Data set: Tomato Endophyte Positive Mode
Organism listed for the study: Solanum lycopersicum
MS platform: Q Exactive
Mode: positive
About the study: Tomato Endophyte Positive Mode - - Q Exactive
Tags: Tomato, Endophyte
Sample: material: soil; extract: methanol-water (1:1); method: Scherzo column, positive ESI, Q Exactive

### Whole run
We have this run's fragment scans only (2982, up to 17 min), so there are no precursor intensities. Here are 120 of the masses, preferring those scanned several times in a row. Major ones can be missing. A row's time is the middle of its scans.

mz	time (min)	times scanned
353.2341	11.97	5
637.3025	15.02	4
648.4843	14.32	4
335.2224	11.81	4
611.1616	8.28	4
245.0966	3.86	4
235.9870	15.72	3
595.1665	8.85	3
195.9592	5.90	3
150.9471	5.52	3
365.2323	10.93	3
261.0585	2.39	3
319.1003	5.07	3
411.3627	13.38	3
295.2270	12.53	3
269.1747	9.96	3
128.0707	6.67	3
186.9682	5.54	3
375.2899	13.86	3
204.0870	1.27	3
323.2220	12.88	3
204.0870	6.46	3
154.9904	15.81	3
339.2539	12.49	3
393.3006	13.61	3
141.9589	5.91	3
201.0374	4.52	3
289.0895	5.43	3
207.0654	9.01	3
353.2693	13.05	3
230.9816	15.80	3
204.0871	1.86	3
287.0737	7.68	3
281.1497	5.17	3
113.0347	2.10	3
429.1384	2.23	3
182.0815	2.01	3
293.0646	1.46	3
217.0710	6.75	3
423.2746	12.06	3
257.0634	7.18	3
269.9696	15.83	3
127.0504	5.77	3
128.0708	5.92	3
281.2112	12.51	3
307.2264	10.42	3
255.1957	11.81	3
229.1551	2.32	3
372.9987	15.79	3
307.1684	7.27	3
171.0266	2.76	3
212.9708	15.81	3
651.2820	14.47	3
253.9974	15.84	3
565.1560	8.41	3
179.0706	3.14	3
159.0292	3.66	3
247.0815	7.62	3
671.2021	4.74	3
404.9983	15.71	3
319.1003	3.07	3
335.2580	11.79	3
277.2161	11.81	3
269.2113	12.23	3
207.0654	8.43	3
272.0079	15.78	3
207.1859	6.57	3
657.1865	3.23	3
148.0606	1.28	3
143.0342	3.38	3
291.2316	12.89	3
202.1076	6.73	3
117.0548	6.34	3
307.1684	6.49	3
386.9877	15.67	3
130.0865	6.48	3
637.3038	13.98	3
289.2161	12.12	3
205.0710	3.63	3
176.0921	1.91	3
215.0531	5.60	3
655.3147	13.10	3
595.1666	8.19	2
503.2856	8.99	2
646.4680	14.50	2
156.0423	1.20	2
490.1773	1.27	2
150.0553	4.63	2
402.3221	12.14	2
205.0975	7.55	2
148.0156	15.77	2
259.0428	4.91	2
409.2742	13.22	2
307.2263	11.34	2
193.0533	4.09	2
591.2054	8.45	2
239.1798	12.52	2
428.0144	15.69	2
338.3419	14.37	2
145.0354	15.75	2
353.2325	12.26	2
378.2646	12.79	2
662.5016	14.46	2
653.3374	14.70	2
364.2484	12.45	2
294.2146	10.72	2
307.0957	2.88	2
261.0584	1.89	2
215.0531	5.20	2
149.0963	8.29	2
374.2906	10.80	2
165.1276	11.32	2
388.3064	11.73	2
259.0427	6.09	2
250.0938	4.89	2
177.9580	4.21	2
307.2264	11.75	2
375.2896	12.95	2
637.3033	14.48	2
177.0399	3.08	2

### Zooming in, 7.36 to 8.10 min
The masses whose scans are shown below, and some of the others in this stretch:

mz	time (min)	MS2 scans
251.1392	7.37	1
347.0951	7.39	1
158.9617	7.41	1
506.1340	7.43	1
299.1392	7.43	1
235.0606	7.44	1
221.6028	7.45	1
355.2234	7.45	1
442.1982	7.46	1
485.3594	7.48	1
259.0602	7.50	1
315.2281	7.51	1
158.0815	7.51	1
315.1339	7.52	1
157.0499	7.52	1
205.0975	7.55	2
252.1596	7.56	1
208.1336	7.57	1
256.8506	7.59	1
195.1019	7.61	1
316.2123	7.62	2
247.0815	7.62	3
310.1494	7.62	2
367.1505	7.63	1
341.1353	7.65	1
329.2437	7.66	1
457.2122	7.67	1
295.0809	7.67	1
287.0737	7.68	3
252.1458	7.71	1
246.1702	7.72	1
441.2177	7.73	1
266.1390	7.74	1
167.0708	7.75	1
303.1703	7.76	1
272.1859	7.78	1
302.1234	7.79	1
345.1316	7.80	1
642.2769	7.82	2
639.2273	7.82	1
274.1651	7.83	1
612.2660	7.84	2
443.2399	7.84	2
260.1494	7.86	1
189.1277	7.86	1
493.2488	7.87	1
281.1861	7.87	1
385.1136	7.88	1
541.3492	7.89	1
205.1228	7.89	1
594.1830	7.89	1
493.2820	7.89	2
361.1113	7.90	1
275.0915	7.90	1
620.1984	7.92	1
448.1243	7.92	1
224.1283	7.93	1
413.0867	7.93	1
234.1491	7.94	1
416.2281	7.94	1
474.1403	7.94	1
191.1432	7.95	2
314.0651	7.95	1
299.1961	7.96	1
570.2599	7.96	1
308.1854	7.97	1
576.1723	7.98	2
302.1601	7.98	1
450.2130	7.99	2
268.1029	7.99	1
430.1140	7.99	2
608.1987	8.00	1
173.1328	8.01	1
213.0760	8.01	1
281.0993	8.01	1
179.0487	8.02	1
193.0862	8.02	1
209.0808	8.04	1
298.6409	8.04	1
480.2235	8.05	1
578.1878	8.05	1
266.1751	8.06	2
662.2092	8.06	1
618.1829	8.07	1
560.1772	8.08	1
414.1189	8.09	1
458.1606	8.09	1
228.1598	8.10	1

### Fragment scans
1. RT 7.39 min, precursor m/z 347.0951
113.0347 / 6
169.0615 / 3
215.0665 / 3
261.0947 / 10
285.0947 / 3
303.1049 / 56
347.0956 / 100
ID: Ion C12H20NaO10+, likely [M+Na]+ of C12H20O10; structure open. (p = 0.98).
Annotated peaks: 261.0947 C9H18NaO7+ (C3H2O3 lost); 285.0947 C11H18NaO7+ (CH2O3 lost); 303.1049 C11H20NaO8+ (CO2 lost); 347.0956 C12H20NaO10+ (precursor)

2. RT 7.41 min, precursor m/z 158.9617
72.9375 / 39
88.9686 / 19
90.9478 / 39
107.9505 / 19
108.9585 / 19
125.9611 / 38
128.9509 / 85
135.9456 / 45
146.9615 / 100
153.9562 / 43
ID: Reads as salt cluster ion. (p = 0.80)

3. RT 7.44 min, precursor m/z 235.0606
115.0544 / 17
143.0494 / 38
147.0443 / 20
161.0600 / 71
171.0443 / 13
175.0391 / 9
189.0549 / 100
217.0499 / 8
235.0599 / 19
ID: Composition C12H11O5+; not identified further. (p = 1.00).
Annotated peaks: 115.0544 C9H7+; 143.0494 C10H7O+ (C2H4O4 lost); 147.0443 C9H7O2+ (C3H4O3 lost); 161.0600 C10H9O2+ (C2H2O3 lost); 171.0443 C11H7O2+ (CH2O2 + H2O lost); 175.0391 C10H7O3+ (C2H4O2 lost); 189.0549 C11H9O3+ (CH2O2 lost); 217.0499 C12H9O4+ (H2O lost); 235.0599 C12H11O5+ (precursor)

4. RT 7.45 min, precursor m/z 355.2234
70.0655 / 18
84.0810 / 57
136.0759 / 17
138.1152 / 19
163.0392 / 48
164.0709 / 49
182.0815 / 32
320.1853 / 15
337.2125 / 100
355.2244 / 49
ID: Ion formula probably C18H31N2O5+. (p = 0.60).
Annotated peaks: 70.0655 C4H8N+; 84.0810 C5H10N+; 136.0759 C8H10NO+; 163.0392 C9H7O3+; 164.0709 C9H10NO2+; 182.0815 C9H12NO3+; 320.1853 C18H26NO4+ (H2O + NH3 lost); 337.2125 C18H29N2O4+ (H2O lost); 355.2244 C18H31N2O5+ (precursor)

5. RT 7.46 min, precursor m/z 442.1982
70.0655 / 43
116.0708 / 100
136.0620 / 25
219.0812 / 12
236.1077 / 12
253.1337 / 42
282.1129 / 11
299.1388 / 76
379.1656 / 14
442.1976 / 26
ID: [M+H]+ of C23H27N3O6; a weak lead is Tyr-Tyr-Pro, NC(Cc1ccc(O)cc1)C(=O)NC(Cc1ccc(O)cc1)C(=O)N1CCCC1C(=O)O or something close to it. (p = 0.51). Likely class: Carboxylic acids and derivatives.
Annotated peaks: 70.0655 C4H8N+; 116.0708 C5H10NO2+; 219.0812 C16H11O+; 236.1077 C16H14NO+; 253.1337 C16H17N2O+; 282.1129 C17H16NO3+; 299.1388 C17H19N2O3+; 379.1656 C22H23N2O4+ (CH5NO2 lost); 442.1976 C23H28N3O6+ (precursor)

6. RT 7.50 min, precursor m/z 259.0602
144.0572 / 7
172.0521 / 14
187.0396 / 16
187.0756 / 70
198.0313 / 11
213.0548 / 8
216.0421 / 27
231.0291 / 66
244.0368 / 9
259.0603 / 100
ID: Composition C14H11O5+; not identified further. (p = 0.99).
Annotated peaks: 172.0521 C11H8O2+•; 187.0396 C11H7O3+ (C3H4O2 lost); 187.0756 C12H11O2+ (C2O3 lost); 213.0548 C13H9O3+ (CH2O2 lost); 216.0421 C12H8O4+•; 231.0291 C12H7O5+ (C2H4 lost); 244.0368 C13H8O5+•; 259.0603 C14H11O5+ (precursor)

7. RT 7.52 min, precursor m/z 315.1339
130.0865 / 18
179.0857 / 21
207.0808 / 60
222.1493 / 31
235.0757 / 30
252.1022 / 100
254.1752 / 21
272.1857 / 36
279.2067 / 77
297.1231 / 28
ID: Composition C17H19N2O4+; not identified further. (p = 0.93).
Annotated peaks: 130.0865 C6H12NO2+; 179.0857 C14H11+; 207.0808 C15H11O+; 235.0757 C16H11O2+; 252.1022 C16H14NO2+ (CH5NO2 lost); 297.1231 C17H17N2O3+ (H2O lost)

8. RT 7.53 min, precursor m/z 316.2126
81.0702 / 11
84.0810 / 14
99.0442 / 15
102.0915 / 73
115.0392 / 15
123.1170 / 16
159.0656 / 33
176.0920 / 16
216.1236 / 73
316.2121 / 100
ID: [M+H]+ of C16H29NO5; best candidate, uncertain: COC(=O)CCC(=O)OCCN1C(C)(C)CC(O)CC1(C)C. (p = 0.62).
Possible structures for C16H29NO5 [M+H]+ (probability): COC(=O)CCC(=O)OCCN1C(C)(C)CC(O)CC1(C)C, p=62%; C=C(CC(=O)OC)OOCCN1C(C)(C)CC(O)CC1(C)C, p=6%; COC(=O)CCC(=O)OCCN1C(C)(C)CCC(O)C1(C)C, p=3%; not listed, p=29%
Annotated peaks: 81.0702 C6H9+; 84.0810 C5H10N+; 99.0442 C5H7O2+; 102.0915 C5H12NO+; 115.0392 C5H7O3+; 123.1170 C9H15+; 159.0656 C7H11O4+; 176.0920 C7H14NO4+; 216.1236 C10H18NO4+; 316.2121 C16H30NO5+ (precursor)

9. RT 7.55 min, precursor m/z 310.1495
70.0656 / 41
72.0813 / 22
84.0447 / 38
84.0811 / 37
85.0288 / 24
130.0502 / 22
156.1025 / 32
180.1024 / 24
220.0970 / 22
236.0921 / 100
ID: Low-mass fragments fit 156.1025 C8H14NO2+, 130.0502 C5H8NO3+, 85.0288 C4H5O2+, 84.0811 C5H10N+, 84.0447 C4H6NO+, 72.0813 C4H10N+, 70.0656 C4H8N+. Formula: undetermined. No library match.

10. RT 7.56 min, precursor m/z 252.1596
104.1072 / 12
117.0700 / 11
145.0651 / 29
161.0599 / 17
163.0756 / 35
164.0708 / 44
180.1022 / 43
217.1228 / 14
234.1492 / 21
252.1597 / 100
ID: Composition C14H22NO3+; not identified further. (p = 1.00).
Annotated peaks: 104.1072 C5H14NO+; 117.0700 C9H9+; 163.0756 C10H11O2+ (C4H11NO lost); 164.0708 C9H10NO2+ (C5H12O lost); 180.1022 C10H14NO2+ (C4H8O lost); 217.1228 C14H17O2+ (H2O + NH3 lost); 234.1492 C14H20NO2+ (H2O lost); 252.1597 C14H22NO3+ (precursor)

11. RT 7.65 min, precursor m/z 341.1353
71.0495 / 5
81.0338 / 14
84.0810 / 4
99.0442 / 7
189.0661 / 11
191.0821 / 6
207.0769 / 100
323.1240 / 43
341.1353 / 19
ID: Ion C15H21N2O7+, likely [M+H]+ of C15H20N2O7; structure open. (p = 0.97).
Annotated peaks: 71.0495 C4H7O+; 81.0338 C5H5O+; 84.0810 C5H10N+; 99.0442 C5H7O2+; 189.0661 C10H9N2O2+; 191.0821 C10H11N2O2+; 207.0769 C10H11N2O3+; 323.1240 C15H19N2O6+ (H2O lost); 341.1353 C15H21N2O7+ (precursor)

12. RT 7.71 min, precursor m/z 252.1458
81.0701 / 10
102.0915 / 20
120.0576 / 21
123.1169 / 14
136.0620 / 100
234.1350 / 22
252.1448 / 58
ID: Ion C11H18N5O2+, likely [M+H]+ of C11H17N5O2; structure open. (p = 0.83). Likely class: Imidazopyrimidines.
Annotated peaks: 81.0701 C6H9+; 102.0915 C5H12NO+; 120.0576 C8H8O+•; 136.0620 C5H6N5+; 234.1350 C11H16N5O+ (H2O lost); 252.1448 C11H18N5O2+ (precursor)

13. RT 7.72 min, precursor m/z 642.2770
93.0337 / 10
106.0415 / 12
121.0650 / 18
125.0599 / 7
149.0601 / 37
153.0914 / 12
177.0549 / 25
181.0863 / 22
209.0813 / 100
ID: Ion C30H44NO14+, likely [M+NH4]+ of C30H40O14; structure open. (p = 0.88).
Annotated peaks: 93.0337 C6H5O+; 106.0415 C7H6O+•; 121.0650 C8H9O+; 125.0599 C7H9O2+; 149.0601 C9H9O2+; 153.0914 C9H13O2+; 177.0549 C10H9O3+; 181.0863 C10H13O3+; 209.0813 C11H13O4+

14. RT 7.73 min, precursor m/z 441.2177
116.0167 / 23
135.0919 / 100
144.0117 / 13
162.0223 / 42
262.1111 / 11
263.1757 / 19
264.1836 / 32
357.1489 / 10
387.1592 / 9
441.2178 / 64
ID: Low-mass fragments fit 135.0919 C8H11N2+. Formula candidates: C20H33N4O5S+, score 0.11. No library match.

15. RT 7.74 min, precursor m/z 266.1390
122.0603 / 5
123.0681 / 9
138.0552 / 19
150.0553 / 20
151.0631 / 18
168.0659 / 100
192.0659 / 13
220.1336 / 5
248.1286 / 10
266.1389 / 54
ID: Composition C14H20NO4+; not identified further. (p = 1.00). Likely class: Pyridines and derivatives.
Annotated peaks: 122.0603 C7H8NO+; 138.0552 C7H8NO2+; 150.0553 C8H8NO2+; 151.0631 C8H9NO2+•; 168.0659 C8H10NO3+ (C6H10O lost); 192.0659 C10H10NO3+ (C4H10O lost); 220.1336 C13H18NO2+ (CH2O2 lost); 248.1286 C14H18NO3+ (H2O lost); 266.1389 C14H20NO4+ (precursor)

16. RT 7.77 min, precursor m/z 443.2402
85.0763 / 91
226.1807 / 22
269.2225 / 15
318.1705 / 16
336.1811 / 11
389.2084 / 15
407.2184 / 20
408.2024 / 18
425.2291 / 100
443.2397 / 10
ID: Ion formula probably C19H40O9P+. This spectrum alone may not be enough to confirm it.

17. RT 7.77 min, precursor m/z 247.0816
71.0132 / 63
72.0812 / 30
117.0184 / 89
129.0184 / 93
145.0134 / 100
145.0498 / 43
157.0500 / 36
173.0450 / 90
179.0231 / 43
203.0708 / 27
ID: Low-mass fragments fit 72.0812 C4H10N+, 71.0132 C3H3O2+. Formula: undetermined. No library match.

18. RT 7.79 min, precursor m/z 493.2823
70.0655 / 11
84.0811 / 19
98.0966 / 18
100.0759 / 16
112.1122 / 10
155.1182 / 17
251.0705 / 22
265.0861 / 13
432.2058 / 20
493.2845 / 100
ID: Ion formula probably C28H37N4O4+. (p = 0.56).
Possible structures for C28H36N4O4 [M+H]+ (probability): O=C1C2c3cc(ccc3OC2c2ccc(O)cc2)C2CC(O)=NCCCN1CCCCNCCCN2, p=11%; O=C1CC2NCCCNCCCCN(CCCN1)C(=O)C=Cc1ccc(O)c(c1)Oc1ccc2cc1, p=4%; O=C1CC2NCCCNCCCCN(CCCN1)C(=O)C1c3c(cccc32)OC1c1ccc(O)cc1, p=3%; not listed, p=82%
Annotated peaks: 70.0655 C4H8N+; 84.0811 C5H10N+; 98.0966 C6H12N+; 100.0759 C5H10NO+; 112.1122 C7H14N+; 155.1182 C8H15N2O+; 251.0705 C16H11O3+; 265.0861 C17H13O3+; 432.2058 C26H28N2O4+•; 493.2845 C28H37N4O4+ (precursor)

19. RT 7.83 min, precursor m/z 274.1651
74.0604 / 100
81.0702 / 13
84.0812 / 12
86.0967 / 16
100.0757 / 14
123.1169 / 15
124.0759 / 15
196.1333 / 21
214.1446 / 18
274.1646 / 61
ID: Ion C13H24NO5+, likely [M+H]+ of C13H23NO5; structure open. (p = 0.91).
Possible structures for C13H23NO5 [M+H]+ (probability): CC1(C)CC(OC(=O)CCC(=O)O)CC(C)(C)N1O, p=7%; CC(C(=O)O)C(=O)OC1CC(C)(C)N(O)C(C)(C)C1, p=4%; CC1(C)CC(O)CC(C)(C)N1C(CC(=O)O)C(=O)O, p=4%; not listed, p=85%
Annotated peaks: 74.0604 C3H8NO+; 81.0702 C6H9+; 84.0812 C5H10N+; 86.0967 C5H12N+; 100.0757 C5H10NO+; 123.1169 C9H15+; 124.0759 C7H10NO+; 196.1333 C11H18NO2+ (C2H6O3 lost); 214.1446 C11H20NO3+ (C2H4O2 lost); 274.1646 C13H24NO5+ (precursor)

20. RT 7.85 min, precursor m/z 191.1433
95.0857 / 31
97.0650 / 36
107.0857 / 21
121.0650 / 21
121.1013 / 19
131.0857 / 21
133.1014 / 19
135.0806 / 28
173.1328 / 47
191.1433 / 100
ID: Ion C13H19O+, likely [M+H]+ of C13H18O; structure open. (p = 0.85).
Possible structures for C13H18O [M+H]+ (probability): 4a,5,6-trimethyl-3,4,5,6-tetrahydronaphthalen-2-one, CC1C=CC2=CC(=O)CCC2(C)C1C, p=8%; 4a,6,6-trimethyl-4,5-dihydro-3H-naphthalen-2-one, CC1(C)C=CC2=CC(=O)CCC2(C)C1, p=8%; not listed, p=84%
Annotated peaks: 95.0857 C7H11+ (C6H8O lost); 97.0650 C6H9O+ (C7H10 lost); 107.0857 C8H11+ (C5H8O lost); 121.0650 C8H9O+ (C5H10 lost); 121.1013 C9H13+ (C4H6O lost); 131.0857 C10H11+ (C3H8O lost); 133.1014 C10H13+ (C3H6O lost); 135.0806 C9H11O+ (C4H8 lost); 173.1328 C13H17+ (H2O lost); 191.1433 C13H19O+ (precursor)

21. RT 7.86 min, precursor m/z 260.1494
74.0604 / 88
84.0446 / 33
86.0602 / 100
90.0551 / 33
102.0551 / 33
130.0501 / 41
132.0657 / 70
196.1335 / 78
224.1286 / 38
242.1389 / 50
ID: Ion C12H22NO5+, likely [M+H]+ of C12H21NO5; structure open. (p = 0.96). Likely class: Carboxylic acids and derivatives.
Annotated peaks: 74.0604 C3H8NO+; 84.0446 C4H6NO+; 86.0602 C4H8NO+; 90.0551 C3H8NO2+; 102.0551 C4H8NO2+; 130.0501 C5H8NO3+; 132.0657 C5H10NO3+; 196.1335 C11H18NO2+ (CH2O2 + H2O lost); 224.1286 C12H18NO3+ (2 H2O lost); 242.1389 C12H20NO4+ (H2O lost)

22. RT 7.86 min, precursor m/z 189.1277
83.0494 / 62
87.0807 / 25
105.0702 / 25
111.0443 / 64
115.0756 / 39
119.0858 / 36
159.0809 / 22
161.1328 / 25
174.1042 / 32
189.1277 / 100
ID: Composition C13H17O+; not identified further. (p = 0.96).
Annotated peaks: 83.0494 C5H7O+; 87.0807 C5H11O+; 105.0702 C8H9+ (C5H8O lost); 119.0858 C9H11+ (C4H6O lost); 159.0809 C11H11O+ (C2H6 lost); 161.1328 C12H17+ (CO lost); 174.1042 C12H14O+•; 189.1277 C13H17O+ (precursor)

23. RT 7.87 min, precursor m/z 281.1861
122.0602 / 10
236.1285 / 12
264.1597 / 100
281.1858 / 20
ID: Composition C15H25N2O3+; not identified further. (p = 0.96).
Annotated peaks: 122.0602 C7H8NO+; 236.1285 C13H18NO3+ (C2H7N lost); 264.1597 C15H22NO3+ (NH3 lost); 281.1858 C15H25N2O3+ (precursor)

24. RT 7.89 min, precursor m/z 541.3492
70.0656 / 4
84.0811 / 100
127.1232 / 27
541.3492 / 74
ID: Composition C28H49N2O8+; not identified further. (p = 0.96).
Annotated peaks: 70.0656 C4H8N+; 84.0811 C5H10N+; 127.1232 C7H15N2+; 541.3492 C28H49N2O8+ (precursor)

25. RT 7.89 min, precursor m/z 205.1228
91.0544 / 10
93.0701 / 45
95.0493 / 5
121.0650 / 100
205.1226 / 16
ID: Composition C13H17O2+; not identified further. (p = 1.00).
Annotated peaks: 91.0544 C7H7+; 93.0701 C7H9+; 95.0493 C6H7O+; 121.0650 C8H9O+ (C5H8O lost); 205.1226 C13H17O2+ (precursor)

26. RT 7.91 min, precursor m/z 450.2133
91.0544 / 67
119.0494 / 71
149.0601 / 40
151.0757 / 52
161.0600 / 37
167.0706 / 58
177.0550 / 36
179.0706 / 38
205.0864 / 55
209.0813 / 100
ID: Composition C23H32NO8+; not identified further. (p = 0.95).
Annotated peaks: 91.0544 C7H7+; 119.0494 C8H7O+; 149.0601 C9H9O2+; 151.0757 C9H11O2+; 161.0600 C10H9O2+; 167.0706 C9H11O3+; 177.0550 C10H9O3+; 179.0706 C10H11O3+; 205.0864 C12H13O3+; 209.0813 C11H13O4+

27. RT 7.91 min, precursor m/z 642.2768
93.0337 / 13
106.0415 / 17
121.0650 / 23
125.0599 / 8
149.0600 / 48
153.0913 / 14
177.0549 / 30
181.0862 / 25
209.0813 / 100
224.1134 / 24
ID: Composition C30H44NO14+; not identified further. (p = 0.95).
Annotated peaks: 93.0337 C6H5O+; 106.0415 C7H6O+•; 121.0650 C8H9O+; 125.0599 C7H9O2+; 149.0600 C9H9O2+; 153.0913 C9H13O2+; 177.0549 C10H9O3+; 181.0862 C10H13O3+; 209.0813 C11H13O4+; 224.1134 C8H18NO6+

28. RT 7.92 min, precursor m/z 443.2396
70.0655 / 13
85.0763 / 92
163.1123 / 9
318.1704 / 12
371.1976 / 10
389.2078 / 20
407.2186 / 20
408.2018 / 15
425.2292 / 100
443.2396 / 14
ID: Formula C21H34N2O8 ([M+H]+), rings plus double bonds: 6. No structure assigned.
Annotated peaks: 70.0655 C4H8N+; 85.0763 C4H9N2+; 163.1123 C11H15O+; 318.1704 C18H24NO4+; 371.1976 C21H27N2O4+; 389.2078 C21H29N2O5+ (3 H2O lost); 407.2186 C21H31N2O6+ (2 H2O lost); 408.2018 C21H30NO7+ (H2O + NH3 lost); 425.2292 C21H33N2O7+ (H2O lost); 443.2396 C21H35N2O8+ (precursor)

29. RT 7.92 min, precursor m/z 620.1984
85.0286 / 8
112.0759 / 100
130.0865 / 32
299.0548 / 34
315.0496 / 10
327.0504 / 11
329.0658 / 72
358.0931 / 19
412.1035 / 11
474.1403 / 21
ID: Ion C29H34NO14+, likely [M+H]+ of C29H33NO14; structure open. (p = 0.93).
Annotated peaks: 85.0286 C4H5O2+; 112.0759 C6H10NO+; 130.0865 C6H12NO2+; 299.0548 C16H11O6+; 315.0496 C16H11O7+; 327.0504 C17H11O7+; 329.0658 C17H13O7+; 358.0931 C18H16NO7+; 412.1035 C21H18NO8+; 474.1403 C23H24NO10+

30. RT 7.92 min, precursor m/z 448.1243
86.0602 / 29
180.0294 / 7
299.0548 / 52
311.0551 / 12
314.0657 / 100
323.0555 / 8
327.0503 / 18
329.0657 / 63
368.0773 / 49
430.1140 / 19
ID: Composition C21H22NO10+; not identified further. (p = 1.00). Likely class: Flavonoids.
Annotated peaks: 86.0602 C4H8NO+; 180.0294 C8H6NO4+; 299.0548 C16H11O6+; 311.0551 C17H11O6+; 314.0657 C16H12NO6+; 323.0555 C18H11O6+; 327.0503 C17H11O7+; 329.0657 C17H13O7+; 368.0773 C19H14NO7+; 430.1140 C21H20NO9+ (H2O lost)

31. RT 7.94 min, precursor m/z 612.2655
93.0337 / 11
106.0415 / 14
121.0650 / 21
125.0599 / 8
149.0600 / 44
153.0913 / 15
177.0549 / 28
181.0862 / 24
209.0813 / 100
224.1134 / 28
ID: Composition C29H42NO13+; not identified further. (p = 0.99).
Annotated peaks: 93.0337 C6H5O+; 106.0415 C7H6O+•; 121.0650 C8H9O+; 125.0599 C7H9O2+; 149.0600 C9H9O2+; 153.0913 C9H13O2+; 177.0549 C10H9O3+; 181.0862 C10H13O3+; 209.0813 C11H13O4+; 224.1134 C8H18NO6+

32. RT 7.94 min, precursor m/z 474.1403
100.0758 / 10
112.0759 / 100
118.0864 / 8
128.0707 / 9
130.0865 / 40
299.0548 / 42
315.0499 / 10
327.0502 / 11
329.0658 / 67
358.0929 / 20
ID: Composition C23H24NO10+; not identified further. (p = 0.96).
Annotated peaks: 100.0758 C5H10NO+; 112.0759 C6H10NO+; 118.0864 C5H12NO2+; 128.0707 C6H10NO2+; 130.0865 C6H12NO2+; 299.0548 C16H11O6+; 315.0499 C16H11O7+; 327.0502 C17H11O7+; 329.0658 C17H13O7+; 358.0929 C18H16NO7+

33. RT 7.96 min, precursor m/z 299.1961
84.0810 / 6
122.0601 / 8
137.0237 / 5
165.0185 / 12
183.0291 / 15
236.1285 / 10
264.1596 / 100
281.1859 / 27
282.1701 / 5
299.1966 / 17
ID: Level 4: C15H26N2O4 | [M+H]+.
Annotated peaks: 84.0810 C5H10N+; 122.0601 C7H8NO+; 137.0237 C7H5O3+; 236.1285 C13H18NO3+; 264.1596 C15H22NO3+ (H2O + NH3 lost); 281.1859 C15H25N2O3+ (H2O lost); 282.1701 C15H24NO4+ (NH3 lost); 299.1966 C15H27N2O4+ (precursor)

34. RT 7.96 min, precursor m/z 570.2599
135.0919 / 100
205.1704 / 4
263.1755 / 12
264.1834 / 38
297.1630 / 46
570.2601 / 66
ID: Low-mass fragments fit 135.0919 C8H11N2+. Formula candidates: C33H36N3O6+, score 0.34. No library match.

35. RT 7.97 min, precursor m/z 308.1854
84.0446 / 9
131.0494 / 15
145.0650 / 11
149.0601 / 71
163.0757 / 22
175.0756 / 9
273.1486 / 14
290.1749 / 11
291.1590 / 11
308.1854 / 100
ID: Composition C17H26NO4+; not identified further. (p = 0.99).
Annotated peaks: 84.0446 C4H6NO+; 131.0494 C9H7O+; 145.0650 C10H9O+; 149.0601 C9H9O2+; 163.0757 C10H11O2+; 175.0756 C11H11O2+; 273.1486 C17H21O3+ (H2O + NH3 lost); 290.1749 C17H24NO3+ (H2O lost); 291.1590 C17H23O4+ (NH3 lost); 308.1854 C17H26NO4+ (precursor)

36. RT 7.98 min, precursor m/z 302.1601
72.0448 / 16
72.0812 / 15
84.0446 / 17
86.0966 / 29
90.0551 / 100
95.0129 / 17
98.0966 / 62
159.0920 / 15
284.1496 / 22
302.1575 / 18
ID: Ion C14H24NO6+, likely [M+H]+ of C14H23NO6; structure open. (p = 0.76).
Annotated peaks: 72.0448 C3H6NO+; 72.0812 C4H10N+; 84.0446 C4H6NO+; 86.0966 C5H12N+; 90.0551 C3H8NO2+; 95.0129 C5H3O2+; 98.0966 C6H12N+; 284.1496 C14H22NO5+ (H2O lost); 302.1575 C14H24NO6+ (precursor)

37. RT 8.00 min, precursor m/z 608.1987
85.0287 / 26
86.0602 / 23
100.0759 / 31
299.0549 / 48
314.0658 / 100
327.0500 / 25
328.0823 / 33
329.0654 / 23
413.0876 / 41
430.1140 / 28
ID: Ion C28H34NO14+, likely [M+H]+ of C28H33NO14; structure open. (p = 0.93).
Annotated peaks: 85.0287 C4H5O2+; 86.0602 C4H8NO+; 100.0759 C5H10NO+; 299.0549 C16H11O6+; 314.0658 C16H12NO6+; 327.0500 C17H11O7+; 328.0823 C17H14NO6+; 329.0654 C17H13O7+; 413.0876 C21H17O9+; 430.1140 C21H20NO9+

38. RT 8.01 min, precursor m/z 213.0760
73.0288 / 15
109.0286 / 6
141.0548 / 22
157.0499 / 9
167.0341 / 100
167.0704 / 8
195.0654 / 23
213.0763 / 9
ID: Ion C10H13O5+, likely [M+H]+ of C10H12O5; structure open. (p = 0.99). Likely class: Organooxygen compounds.
Possible structures for C10H12O5 [M+H]+ (probability): COc1cc(C(=O)CCO)cc(O)c1O (in silico), p=19%; 5-(1,3-dioxolan-2-yl)-3-methoxybenzene-1,2-diol, COc1cc(C2OCCO2)cc(O)c1O, p=6%; not listed, p=75%
Annotated peaks: 73.0288 C3H5O2+; 109.0286 C6H5O2+; 141.0548 C7H9O3+ (C3H4O2 lost); 157.0499 C7H9O4+ (C3H4O lost); 167.0341 C8H7O4+ (C2H6O lost); 167.0704 C9H11O3+ (CH2O2 lost); 195.0654 C10H11O4+ (H2O lost); 213.0763 C10H13O5+ (precursor)

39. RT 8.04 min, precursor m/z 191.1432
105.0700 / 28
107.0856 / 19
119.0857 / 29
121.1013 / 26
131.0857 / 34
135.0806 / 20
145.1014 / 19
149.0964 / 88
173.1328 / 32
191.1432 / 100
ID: Composition C13H19O+; not identified further. (p = 1.00).
Annotated peaks: 105.0700 C8H9+ (C5H10O lost); 107.0856 C8H11+ (C5H8O lost); 119.0857 C9H11+ (C4H8O lost); 121.1013 C9H13+ (C4H6O lost); 131.0857 C10H11+ (C3H8O lost); 135.0806 C9H11O+ (C4H8 lost); 145.1014 C11H13+ (C2H6O lost); 149.0964 C10H13O+ (C3H6 lost); 173.1328 C13H17+ (H2O lost); 191.1432 C13H19O+ (precursor)

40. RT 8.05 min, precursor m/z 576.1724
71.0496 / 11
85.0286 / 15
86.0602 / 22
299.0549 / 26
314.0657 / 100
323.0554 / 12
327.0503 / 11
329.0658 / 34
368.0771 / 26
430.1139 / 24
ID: Ion formula probably C27H30NO13+. Another ion of the same compound would help confirm this. (p = 0.64).
Annotated peaks: 71.0496 C4H7O+; 85.0286 C4H5O2+; 86.0602 C4H8NO+; 299.0549 C16H11O6+; 314.0657 C16H12NO6+; 323.0554 C18H11O6+; 327.0503 C17H11O7+; 329.0658 C17H13O7+; 368.0771 C19H14NO7+; 430.1139 C21H20NO9+

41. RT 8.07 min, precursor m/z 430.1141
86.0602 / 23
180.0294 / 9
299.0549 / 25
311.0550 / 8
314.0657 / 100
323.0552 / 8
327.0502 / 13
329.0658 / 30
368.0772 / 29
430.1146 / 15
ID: Ion formula probably C21H20NO9+. (p = 0.79).
Annotated peaks: 86.0602 C4H8NO+; 180.0294 C8H6NO4+; 299.0549 C16H11O6+; 311.0550 C17H11O6+; 314.0657 C16H12NO6+; 323.0552 C18H11O6+; 327.0502 C17H11O7+; 329.0658 C17H13O7+; 368.0772 C19H14NO7+ (C2H6O2 lost); 430.1146 C21H20NO9+ (precursor)

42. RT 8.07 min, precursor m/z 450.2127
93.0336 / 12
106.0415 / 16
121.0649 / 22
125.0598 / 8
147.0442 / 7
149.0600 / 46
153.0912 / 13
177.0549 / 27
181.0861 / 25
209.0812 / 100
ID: Ion C23H32NO8+, likely [M+NH4]+ of C23H28O8; structure open. (p = 0.96).
Annotated peaks: 93.0336 C6H5O+; 106.0415 C7H6O+•; 121.0649 C8H9O+; 125.0598 C7H9O2+; 147.0442 C9H7O2+; 149.0600 C9H9O2+; 153.0912 C9H13O2+; 177.0549 C10H9O3+; 181.0861 C10H13O3+; 209.0812 C11H13O4+

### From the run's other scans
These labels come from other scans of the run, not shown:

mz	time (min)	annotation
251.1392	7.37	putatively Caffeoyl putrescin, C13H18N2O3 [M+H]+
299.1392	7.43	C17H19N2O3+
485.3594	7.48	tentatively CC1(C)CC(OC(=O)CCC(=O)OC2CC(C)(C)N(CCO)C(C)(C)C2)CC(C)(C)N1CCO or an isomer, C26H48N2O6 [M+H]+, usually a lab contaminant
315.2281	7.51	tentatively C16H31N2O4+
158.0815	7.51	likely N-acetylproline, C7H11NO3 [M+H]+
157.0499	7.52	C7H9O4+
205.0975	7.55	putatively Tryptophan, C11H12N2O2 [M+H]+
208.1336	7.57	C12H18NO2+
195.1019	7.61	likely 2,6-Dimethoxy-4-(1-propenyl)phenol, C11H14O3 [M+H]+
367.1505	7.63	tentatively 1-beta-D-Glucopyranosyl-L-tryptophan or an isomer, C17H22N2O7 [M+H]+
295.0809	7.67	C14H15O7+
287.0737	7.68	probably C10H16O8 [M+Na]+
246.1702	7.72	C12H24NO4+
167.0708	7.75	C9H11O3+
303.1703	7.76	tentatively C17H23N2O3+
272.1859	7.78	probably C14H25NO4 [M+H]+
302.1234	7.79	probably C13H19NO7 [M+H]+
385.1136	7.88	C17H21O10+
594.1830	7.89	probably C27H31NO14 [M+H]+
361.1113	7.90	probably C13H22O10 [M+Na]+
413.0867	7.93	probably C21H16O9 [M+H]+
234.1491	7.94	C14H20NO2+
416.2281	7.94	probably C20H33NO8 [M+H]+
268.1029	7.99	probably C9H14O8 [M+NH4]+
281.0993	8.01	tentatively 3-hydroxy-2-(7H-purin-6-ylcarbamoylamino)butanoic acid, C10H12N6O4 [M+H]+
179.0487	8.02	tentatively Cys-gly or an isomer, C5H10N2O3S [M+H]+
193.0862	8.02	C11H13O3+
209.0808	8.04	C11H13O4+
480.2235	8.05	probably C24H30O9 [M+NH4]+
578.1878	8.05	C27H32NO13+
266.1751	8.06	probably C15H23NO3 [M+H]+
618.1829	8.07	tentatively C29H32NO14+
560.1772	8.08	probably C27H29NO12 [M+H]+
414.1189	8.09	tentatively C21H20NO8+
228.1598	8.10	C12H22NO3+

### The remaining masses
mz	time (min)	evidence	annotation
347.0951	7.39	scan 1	probably C12H20O10 [M+Na]+
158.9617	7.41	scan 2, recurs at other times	probably a salt cluster ion (perhaps background, or a peak's tail)
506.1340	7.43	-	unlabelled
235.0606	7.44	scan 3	C12H11O5+
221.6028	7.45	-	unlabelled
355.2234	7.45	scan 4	tentatively C18H31N2O5+
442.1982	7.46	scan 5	tentatively Tyr-Tyr-Pro or an isomer, C23H27N3O6 [M+H]+
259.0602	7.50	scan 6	C14H11O5+
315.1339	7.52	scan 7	C17H19N2O4+
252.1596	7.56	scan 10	C14H22NO3+
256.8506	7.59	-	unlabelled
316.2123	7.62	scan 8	tentatively COC(=O)CCC(=O)OCCN1C(C)(C)CC(O)CC1(C)C, C16H29NO5 [M+H]+, usually a lab contaminant
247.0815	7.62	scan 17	unlabelled
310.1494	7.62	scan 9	unlabelled
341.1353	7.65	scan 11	probably C15H20N2O7 [M+H]+
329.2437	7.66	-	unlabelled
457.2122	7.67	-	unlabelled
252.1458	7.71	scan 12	probably C11H17N5O2 [M+H]+
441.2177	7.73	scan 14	unlabelled
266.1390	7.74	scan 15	C14H20NO4+
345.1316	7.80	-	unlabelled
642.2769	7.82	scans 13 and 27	probably C30H40O14 [M+NH4]+
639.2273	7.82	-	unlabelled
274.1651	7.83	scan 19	probably C13H23NO5 [M+H]+
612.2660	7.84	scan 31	C29H42NO13+
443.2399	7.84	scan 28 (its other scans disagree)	probably C21H34N2O8 [M+H]+
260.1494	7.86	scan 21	probably C12H21NO5 [M+H]+
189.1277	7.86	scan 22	C13H17O+
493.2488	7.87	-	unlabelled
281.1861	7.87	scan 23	C15H25N2O3+
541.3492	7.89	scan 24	C28H49N2O8+
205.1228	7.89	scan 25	C13H17O2+
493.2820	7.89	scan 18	tentatively C28H37N4O4+
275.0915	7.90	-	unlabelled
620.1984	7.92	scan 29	probably C29H33NO14 [M+H]+
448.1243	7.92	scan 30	C21H22NO10+
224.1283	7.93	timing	probably [M+H-2H2O]+ of the molecule that gives 260.1494 (C12H21NO5)
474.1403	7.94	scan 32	C23H24NO10+
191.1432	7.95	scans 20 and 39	probably C13H18O [M+H]+
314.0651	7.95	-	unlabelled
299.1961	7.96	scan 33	probably C15H26N2O4 [M+H]+
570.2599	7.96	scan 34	unlabelled
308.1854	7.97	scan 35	C17H26NO4+
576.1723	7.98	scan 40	tentatively C27H30NO13+
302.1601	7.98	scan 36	probably C14H23NO6 [M+H]+
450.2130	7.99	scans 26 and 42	probably C23H28O8 [M+NH4]+
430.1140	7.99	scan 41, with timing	probably [M+NH4]+ of the molecule that gives 413.0867 (C21H16O9)
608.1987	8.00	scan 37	probably C28H33NO14 [M+H]+
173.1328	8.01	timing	probably [M+H-H2O]+ of the molecule that gives 191.1432 (C13H18O)
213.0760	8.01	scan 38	probably C10H12O5 [M+H]+
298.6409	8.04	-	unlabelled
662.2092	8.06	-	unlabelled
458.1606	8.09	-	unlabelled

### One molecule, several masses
- At 7.86 min, 2 masses probably come from one molecule, C12H21NO5: 260.1494 [M+H]+ and 224.1283 [M+H-2H2O]+.
- At 7.93 min, 2 masses probably come from one molecule, C21H16O9: 413.0867 [M+H]+ and 430.1140 [M+NH4]+.
- At 7.95 min, 2 masses probably come from one molecule, C13H18O: 191.1432 [M+H]+ and 173.1328 [M+H-H2O]+.